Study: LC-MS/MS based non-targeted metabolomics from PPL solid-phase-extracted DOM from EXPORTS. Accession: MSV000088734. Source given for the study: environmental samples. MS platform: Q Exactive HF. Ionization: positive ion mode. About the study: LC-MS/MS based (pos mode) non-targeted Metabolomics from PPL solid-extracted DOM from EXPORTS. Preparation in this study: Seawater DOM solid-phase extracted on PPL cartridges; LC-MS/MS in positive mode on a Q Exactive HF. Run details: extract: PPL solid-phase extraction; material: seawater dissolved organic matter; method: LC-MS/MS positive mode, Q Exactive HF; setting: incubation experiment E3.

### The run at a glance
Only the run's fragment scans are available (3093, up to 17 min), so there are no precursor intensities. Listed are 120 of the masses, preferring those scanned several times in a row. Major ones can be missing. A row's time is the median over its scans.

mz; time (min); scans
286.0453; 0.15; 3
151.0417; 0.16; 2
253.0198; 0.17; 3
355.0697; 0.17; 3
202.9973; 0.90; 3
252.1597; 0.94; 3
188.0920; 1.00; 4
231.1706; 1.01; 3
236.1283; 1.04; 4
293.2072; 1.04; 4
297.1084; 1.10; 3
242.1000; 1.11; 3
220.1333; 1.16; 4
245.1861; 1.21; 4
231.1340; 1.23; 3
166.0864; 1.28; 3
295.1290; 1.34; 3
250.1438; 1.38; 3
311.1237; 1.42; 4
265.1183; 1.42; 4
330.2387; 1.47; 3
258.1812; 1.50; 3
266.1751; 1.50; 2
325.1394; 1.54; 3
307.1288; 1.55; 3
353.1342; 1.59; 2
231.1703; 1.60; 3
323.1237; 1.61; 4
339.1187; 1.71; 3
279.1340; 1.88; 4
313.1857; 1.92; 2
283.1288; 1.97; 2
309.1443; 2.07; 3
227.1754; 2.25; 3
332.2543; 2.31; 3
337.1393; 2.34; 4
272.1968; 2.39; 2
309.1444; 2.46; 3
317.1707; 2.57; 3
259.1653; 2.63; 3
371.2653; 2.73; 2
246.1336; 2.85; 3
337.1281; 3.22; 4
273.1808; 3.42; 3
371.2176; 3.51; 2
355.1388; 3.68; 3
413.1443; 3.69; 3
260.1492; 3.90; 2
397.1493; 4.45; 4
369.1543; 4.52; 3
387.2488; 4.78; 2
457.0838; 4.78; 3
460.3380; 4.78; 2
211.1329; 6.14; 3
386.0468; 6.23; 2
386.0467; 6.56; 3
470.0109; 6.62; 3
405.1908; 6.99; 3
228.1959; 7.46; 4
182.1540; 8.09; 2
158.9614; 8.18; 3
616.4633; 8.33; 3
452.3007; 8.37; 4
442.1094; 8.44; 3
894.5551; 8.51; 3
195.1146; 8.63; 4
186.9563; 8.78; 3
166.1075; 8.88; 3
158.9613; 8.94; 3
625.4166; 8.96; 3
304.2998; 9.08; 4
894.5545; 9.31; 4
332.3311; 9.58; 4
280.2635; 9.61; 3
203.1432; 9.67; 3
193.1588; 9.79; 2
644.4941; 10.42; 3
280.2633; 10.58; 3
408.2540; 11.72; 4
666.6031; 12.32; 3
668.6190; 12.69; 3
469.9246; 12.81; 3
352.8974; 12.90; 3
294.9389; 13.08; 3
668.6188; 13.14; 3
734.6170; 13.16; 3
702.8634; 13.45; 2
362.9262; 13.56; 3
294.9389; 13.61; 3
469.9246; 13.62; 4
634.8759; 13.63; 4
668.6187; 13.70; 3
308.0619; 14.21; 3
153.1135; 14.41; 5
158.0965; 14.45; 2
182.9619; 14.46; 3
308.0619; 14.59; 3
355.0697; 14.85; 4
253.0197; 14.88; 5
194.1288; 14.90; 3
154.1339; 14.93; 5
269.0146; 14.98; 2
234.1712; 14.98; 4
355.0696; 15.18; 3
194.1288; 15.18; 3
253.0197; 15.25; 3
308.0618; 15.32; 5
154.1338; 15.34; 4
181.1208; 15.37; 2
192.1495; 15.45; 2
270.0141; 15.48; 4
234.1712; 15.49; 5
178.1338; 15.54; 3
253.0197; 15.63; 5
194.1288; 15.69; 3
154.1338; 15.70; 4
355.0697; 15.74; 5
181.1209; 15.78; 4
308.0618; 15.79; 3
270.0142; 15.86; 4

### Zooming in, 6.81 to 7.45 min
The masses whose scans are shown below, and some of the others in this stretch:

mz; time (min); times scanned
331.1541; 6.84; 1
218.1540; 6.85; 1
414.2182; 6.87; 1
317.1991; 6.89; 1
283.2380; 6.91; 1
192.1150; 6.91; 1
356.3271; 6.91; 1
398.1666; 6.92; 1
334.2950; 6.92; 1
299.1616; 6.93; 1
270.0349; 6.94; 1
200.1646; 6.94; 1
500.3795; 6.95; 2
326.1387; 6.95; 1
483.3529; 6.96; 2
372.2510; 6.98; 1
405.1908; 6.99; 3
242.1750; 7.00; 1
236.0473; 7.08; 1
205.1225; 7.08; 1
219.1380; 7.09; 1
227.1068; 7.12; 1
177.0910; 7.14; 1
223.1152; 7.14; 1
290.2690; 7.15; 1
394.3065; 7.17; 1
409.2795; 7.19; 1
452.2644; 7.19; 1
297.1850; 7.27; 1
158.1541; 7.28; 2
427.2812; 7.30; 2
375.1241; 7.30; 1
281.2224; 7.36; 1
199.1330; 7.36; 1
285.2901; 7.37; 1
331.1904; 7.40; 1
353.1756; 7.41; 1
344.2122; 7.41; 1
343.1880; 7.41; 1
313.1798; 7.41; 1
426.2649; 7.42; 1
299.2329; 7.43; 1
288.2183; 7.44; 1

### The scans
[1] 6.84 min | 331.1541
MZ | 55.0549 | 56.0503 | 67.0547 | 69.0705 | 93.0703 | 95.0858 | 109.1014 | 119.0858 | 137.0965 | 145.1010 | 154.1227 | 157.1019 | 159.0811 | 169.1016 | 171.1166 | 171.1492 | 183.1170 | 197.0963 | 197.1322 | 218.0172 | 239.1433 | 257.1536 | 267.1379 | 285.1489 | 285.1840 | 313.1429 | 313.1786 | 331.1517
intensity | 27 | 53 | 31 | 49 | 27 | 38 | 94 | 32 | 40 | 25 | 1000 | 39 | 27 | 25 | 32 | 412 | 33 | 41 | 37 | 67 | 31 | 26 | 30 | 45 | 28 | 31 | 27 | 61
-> Tentative composition C19H23O5+. Much of the strong signal is not assigned to this ion.

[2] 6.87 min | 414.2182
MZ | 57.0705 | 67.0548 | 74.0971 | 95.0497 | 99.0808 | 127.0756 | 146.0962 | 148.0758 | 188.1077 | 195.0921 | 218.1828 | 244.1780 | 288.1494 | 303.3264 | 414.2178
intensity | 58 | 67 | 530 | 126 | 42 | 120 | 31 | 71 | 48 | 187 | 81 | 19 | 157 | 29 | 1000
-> By mass alone: 148.0758 C9H10NO+, 127.0756 C7H11O2+, 95.0497 C6H7O+, 74.0971 C4H12N+, 67.0548 C5H7+. No formula scored well. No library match.

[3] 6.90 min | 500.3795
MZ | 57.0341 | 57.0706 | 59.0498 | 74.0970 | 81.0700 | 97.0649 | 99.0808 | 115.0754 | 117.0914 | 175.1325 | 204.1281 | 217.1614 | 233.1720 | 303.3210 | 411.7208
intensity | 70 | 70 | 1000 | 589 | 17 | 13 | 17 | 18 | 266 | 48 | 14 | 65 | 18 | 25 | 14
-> The ion is C24H54NO9+. Estimated probability 0.97. Likely class: Organooxygen compounds.

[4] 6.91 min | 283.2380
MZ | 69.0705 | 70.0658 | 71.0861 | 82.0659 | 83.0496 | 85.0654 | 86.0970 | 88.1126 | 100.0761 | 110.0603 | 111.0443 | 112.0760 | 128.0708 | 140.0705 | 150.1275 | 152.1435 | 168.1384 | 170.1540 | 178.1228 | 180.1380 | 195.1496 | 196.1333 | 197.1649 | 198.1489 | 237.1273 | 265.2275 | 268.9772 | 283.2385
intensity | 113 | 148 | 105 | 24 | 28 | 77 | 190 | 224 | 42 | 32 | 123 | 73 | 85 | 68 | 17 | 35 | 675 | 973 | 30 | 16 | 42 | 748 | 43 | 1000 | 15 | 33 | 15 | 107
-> The ion is C16H31N2O2+. Estimated probability 0.99.

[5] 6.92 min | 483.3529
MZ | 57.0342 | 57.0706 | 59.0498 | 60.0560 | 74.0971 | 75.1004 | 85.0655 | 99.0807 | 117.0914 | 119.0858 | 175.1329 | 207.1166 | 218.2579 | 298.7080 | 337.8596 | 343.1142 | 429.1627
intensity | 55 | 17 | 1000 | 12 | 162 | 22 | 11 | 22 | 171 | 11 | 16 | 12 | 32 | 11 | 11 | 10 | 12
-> [M+H]+, C24H50O9, CC(O)COC(C)COC(C)COC(C)COC(C)COC(C)COC(C)COC(C)CO, PPG (8) [level 2]. (Organooxygen compounds)

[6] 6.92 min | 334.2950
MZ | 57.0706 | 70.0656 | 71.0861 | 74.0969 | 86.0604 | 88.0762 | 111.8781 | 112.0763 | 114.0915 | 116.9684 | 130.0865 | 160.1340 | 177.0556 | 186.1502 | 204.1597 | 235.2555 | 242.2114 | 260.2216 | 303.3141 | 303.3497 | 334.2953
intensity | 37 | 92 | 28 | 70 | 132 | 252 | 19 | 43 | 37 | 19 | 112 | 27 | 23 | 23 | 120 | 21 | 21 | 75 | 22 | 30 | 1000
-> Likely formula C18H39NO4 ([M+H]+, ion C18H40NO4+). Estimated probability 0.97.

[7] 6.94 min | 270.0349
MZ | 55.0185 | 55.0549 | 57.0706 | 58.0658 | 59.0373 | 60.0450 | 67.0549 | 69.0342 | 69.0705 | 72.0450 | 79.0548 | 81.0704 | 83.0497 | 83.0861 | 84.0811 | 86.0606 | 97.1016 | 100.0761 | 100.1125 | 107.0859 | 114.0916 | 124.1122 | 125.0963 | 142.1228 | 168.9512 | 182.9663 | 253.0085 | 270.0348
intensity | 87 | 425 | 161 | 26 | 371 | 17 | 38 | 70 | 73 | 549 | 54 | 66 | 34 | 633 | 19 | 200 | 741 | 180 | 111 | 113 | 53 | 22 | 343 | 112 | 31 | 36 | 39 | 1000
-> Formula C12H12ClNO2S ([M+H]+), rings plus double bonds: 7. No structure assigned.

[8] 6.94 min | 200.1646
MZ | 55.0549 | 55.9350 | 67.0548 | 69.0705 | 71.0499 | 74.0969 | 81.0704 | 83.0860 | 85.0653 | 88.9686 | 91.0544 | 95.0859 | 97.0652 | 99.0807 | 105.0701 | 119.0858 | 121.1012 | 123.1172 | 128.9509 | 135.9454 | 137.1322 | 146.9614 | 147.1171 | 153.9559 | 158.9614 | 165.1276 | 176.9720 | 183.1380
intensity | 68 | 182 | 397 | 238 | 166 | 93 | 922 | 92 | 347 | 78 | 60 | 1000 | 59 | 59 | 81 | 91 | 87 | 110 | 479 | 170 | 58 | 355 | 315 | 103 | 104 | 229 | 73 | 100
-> The ion is C11H22NO2+. Estimated probability 0.96.

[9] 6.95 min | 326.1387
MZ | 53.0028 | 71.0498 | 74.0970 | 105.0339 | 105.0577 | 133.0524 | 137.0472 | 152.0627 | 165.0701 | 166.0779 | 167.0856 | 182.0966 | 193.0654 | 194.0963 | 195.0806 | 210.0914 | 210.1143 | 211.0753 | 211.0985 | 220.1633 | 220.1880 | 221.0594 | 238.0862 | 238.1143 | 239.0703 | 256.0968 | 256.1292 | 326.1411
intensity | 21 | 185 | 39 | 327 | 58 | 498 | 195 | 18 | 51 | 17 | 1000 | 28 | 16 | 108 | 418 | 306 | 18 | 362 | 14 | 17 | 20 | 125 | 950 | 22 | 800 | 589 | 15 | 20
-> The ion is C19H20NO4+. Estimated probability 0.99.

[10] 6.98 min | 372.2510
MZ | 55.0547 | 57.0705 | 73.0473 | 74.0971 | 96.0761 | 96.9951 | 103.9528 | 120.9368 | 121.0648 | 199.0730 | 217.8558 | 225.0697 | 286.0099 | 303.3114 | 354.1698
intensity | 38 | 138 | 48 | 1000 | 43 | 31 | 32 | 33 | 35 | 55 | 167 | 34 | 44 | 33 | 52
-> Comes out with scan 6, and together they fit one molecule, C18H39NO4, as [M+H]+ there and [M+K]+ here. That would make the ion C18H39KNO4+.

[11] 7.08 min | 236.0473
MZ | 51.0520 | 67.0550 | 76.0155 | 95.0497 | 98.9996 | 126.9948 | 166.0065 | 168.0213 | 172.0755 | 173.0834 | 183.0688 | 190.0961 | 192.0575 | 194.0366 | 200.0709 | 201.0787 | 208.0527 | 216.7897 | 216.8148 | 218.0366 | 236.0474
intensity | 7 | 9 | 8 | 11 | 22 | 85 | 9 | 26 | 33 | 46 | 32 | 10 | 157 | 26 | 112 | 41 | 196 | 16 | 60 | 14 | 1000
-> Mass differences fit CO to 208.0527, HCl to 200.0709, C2H2O to 194.0366, CO2 to 192.0575. Likely formula C12H10ClNO2 ([M+H]+, ion C12H11ClNO2+). Estimated probability 0.77.

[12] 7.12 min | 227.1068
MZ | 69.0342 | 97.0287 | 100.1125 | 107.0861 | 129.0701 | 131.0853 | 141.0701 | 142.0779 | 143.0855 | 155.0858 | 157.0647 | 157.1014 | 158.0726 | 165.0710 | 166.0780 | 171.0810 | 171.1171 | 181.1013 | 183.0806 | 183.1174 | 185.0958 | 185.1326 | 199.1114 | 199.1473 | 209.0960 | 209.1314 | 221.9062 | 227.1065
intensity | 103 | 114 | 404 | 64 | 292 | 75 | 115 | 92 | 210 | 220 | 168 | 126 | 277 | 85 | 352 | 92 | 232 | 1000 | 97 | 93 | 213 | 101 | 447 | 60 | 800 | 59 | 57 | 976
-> The ion is C15H15O2+. Estimated probability 1.00.

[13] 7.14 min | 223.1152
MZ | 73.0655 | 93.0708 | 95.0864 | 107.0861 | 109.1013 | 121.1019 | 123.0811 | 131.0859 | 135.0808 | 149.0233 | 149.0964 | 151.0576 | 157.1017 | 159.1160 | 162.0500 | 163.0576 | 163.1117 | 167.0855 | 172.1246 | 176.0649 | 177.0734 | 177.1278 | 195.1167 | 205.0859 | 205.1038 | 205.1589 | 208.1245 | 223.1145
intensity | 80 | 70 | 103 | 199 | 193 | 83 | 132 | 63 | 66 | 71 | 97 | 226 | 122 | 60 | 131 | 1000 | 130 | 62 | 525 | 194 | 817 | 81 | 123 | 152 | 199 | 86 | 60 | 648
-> The ion is C13H19OS+. Estimated probability 0.97.

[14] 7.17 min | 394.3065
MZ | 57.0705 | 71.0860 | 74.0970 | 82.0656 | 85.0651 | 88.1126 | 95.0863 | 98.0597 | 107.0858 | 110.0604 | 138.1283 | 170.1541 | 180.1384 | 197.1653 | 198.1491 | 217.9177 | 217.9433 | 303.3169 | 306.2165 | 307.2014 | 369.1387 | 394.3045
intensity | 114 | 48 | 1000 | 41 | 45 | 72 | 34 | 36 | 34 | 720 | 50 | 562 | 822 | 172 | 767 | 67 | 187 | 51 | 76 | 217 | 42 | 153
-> The ion is C22H40N3O3+. Estimated probability 0.97.

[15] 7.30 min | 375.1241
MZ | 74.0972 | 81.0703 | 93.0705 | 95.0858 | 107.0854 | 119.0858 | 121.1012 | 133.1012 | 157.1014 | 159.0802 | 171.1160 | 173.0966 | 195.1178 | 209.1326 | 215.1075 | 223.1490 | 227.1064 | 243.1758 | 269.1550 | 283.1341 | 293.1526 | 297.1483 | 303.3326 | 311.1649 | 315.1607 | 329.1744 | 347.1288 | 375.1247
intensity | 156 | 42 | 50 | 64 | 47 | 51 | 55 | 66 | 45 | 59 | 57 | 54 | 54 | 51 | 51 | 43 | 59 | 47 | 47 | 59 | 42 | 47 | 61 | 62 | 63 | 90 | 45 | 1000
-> By mass alone: 133.1012 C10H13+, 121.1012 C9H13+, 119.0858 C9H11+, 95.0858 C7H11+, 93.0705 C7H9+. No formula scored well. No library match.

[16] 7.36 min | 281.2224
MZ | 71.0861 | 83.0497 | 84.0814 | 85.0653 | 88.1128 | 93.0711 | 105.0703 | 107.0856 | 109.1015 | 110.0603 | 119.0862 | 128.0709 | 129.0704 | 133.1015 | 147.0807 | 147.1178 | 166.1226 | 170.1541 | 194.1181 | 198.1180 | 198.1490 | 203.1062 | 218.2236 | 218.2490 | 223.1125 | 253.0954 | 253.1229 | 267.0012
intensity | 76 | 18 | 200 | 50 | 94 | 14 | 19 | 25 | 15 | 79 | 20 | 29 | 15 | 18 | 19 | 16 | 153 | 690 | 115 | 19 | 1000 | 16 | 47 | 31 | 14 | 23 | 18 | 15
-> The ion is C16H29N2O2+. Estimated probability 0.99.

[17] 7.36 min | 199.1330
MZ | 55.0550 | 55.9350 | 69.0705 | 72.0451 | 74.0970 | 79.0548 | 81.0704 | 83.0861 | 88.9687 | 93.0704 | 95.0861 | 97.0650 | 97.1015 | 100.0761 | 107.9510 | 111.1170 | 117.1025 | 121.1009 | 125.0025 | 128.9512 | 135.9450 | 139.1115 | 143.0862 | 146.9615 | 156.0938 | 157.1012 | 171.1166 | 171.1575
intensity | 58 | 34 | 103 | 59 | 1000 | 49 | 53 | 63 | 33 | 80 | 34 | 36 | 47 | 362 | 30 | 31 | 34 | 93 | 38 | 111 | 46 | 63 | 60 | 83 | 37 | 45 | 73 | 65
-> The ion is C11H19O3+. Much of the strong signal is not assigned to this ion.

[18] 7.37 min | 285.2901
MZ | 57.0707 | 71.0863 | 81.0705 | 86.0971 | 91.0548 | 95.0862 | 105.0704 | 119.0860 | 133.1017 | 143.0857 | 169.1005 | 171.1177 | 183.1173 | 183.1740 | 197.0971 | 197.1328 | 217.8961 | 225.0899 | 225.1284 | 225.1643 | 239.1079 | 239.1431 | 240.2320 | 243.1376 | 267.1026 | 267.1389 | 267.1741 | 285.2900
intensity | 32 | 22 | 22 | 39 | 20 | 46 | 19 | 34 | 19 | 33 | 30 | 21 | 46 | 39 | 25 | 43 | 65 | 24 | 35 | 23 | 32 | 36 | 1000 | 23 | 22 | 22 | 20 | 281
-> Likely formula C17H36N2O ([M+H]+, ion C17H37N2O+). Estimated probability 0.98.

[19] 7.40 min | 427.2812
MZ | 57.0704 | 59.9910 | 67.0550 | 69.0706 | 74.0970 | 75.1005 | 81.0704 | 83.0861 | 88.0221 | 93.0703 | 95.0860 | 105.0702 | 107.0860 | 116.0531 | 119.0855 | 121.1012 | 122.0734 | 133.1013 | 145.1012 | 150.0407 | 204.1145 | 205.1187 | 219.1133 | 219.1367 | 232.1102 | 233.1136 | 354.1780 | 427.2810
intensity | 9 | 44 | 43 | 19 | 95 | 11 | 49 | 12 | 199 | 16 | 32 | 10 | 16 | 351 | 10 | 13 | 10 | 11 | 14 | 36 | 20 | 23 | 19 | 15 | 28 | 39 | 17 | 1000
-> By mass alone: 95.0860 C7H11+, 81.0704 C6H9+, 74.0970 C4H12N+. No formula scored well. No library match.

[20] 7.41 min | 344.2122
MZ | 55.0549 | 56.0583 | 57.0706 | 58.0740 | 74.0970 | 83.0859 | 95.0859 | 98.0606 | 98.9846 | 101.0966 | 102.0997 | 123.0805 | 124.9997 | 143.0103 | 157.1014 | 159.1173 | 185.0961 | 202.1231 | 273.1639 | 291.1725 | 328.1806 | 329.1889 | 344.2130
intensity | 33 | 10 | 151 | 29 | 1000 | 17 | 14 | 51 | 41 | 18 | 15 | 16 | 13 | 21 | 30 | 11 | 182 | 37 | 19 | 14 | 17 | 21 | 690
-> By mass alone: 98.0606 C5H8NO+, 74.0970 C4H12N+. No formula scored well. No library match.

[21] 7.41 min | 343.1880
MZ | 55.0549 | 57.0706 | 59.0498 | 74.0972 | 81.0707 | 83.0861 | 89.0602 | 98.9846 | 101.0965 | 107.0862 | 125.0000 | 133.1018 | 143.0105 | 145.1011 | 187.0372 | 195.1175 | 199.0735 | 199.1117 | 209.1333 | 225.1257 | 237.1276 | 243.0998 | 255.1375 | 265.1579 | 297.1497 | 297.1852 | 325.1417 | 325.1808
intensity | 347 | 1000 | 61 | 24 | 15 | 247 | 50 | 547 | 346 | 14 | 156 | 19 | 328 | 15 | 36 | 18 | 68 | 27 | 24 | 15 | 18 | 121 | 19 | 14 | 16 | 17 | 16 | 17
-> Likely formula C14H31O7P ([M+H]+, ion C14H32O7P+). Estimated probability 0.99. Likely class: Organic phosphoric acids and derivatives.
Possible structures for C14H31O7P [M+H]+ (probability):
- bis(2-butoxyethyl) 2-hydroxyethyl phosphate, CCCCOCCOP(=O)(OCCO)OCCOCCCC 0.24
- CCCCOCCOCCOP(=O)(O)OCCOCCCC (in silico) 0.05
- something else 0.71

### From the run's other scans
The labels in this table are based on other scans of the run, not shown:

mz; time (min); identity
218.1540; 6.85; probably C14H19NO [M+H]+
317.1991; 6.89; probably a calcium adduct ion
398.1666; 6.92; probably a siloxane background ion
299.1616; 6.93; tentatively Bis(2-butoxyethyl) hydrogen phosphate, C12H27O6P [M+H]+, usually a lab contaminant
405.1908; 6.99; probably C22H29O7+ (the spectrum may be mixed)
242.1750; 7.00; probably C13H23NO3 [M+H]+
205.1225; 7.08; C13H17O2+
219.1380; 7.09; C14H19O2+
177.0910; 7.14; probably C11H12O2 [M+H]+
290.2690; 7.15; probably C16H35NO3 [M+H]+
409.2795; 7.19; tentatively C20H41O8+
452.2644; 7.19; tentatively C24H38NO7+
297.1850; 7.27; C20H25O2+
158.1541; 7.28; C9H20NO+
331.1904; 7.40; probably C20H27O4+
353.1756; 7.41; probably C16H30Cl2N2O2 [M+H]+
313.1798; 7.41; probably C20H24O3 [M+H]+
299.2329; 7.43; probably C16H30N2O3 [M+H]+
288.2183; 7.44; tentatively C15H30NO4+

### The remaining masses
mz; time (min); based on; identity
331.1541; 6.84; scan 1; tentatively C19H23O5+ (the spectrum may be mixed)
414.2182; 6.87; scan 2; unknown
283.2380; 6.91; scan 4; C16H31N2O2+
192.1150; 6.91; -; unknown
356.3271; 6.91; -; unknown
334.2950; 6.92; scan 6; probably C18H39NO4 [M+H]+
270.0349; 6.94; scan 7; probably C12H12ClNO2S [M+H]+
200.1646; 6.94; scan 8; C11H22NO2+
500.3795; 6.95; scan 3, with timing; probably [M+NH4]+ of the molecule that gives 483.3529 (putatively PPG (8)), usually a lab contaminant
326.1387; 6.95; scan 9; C19H20NO4+
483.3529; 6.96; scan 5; putatively PPG (8), C24H50O9 [M+H]+, usually a lab contaminant
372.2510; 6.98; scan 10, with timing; probably [M+K]+ of the molecule that gives 334.2950 (C18H39NO4)
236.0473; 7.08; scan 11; probably C12H10ClNO2 [M+H]+
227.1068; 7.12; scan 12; C15H15O2+
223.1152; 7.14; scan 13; C13H19OS+
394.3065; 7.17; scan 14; C22H40N3O3+
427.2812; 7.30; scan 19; unknown
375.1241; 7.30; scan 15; unknown
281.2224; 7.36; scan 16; C16H29N2O2+
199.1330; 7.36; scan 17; probably C11H19O3+ (the spectrum may be mixed)
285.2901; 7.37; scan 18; probably C17H36N2O [M+H]+
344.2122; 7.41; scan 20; unknown
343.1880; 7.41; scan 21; probably C14H31O7P [M+H]+
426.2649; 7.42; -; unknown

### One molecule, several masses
- At 6.92 min, 2 masses probably come from one molecule, C18H39NO4: 334.2950 [M+H]+ and 372.2510 [M+K]+.
- At 6.96 min, 2 masses probably come from one molecule, putatively PPG (8) (C24H50O9), usually a lab contaminant: 483.3529 [M+H]+ and 500.3795 [M+NH4]+.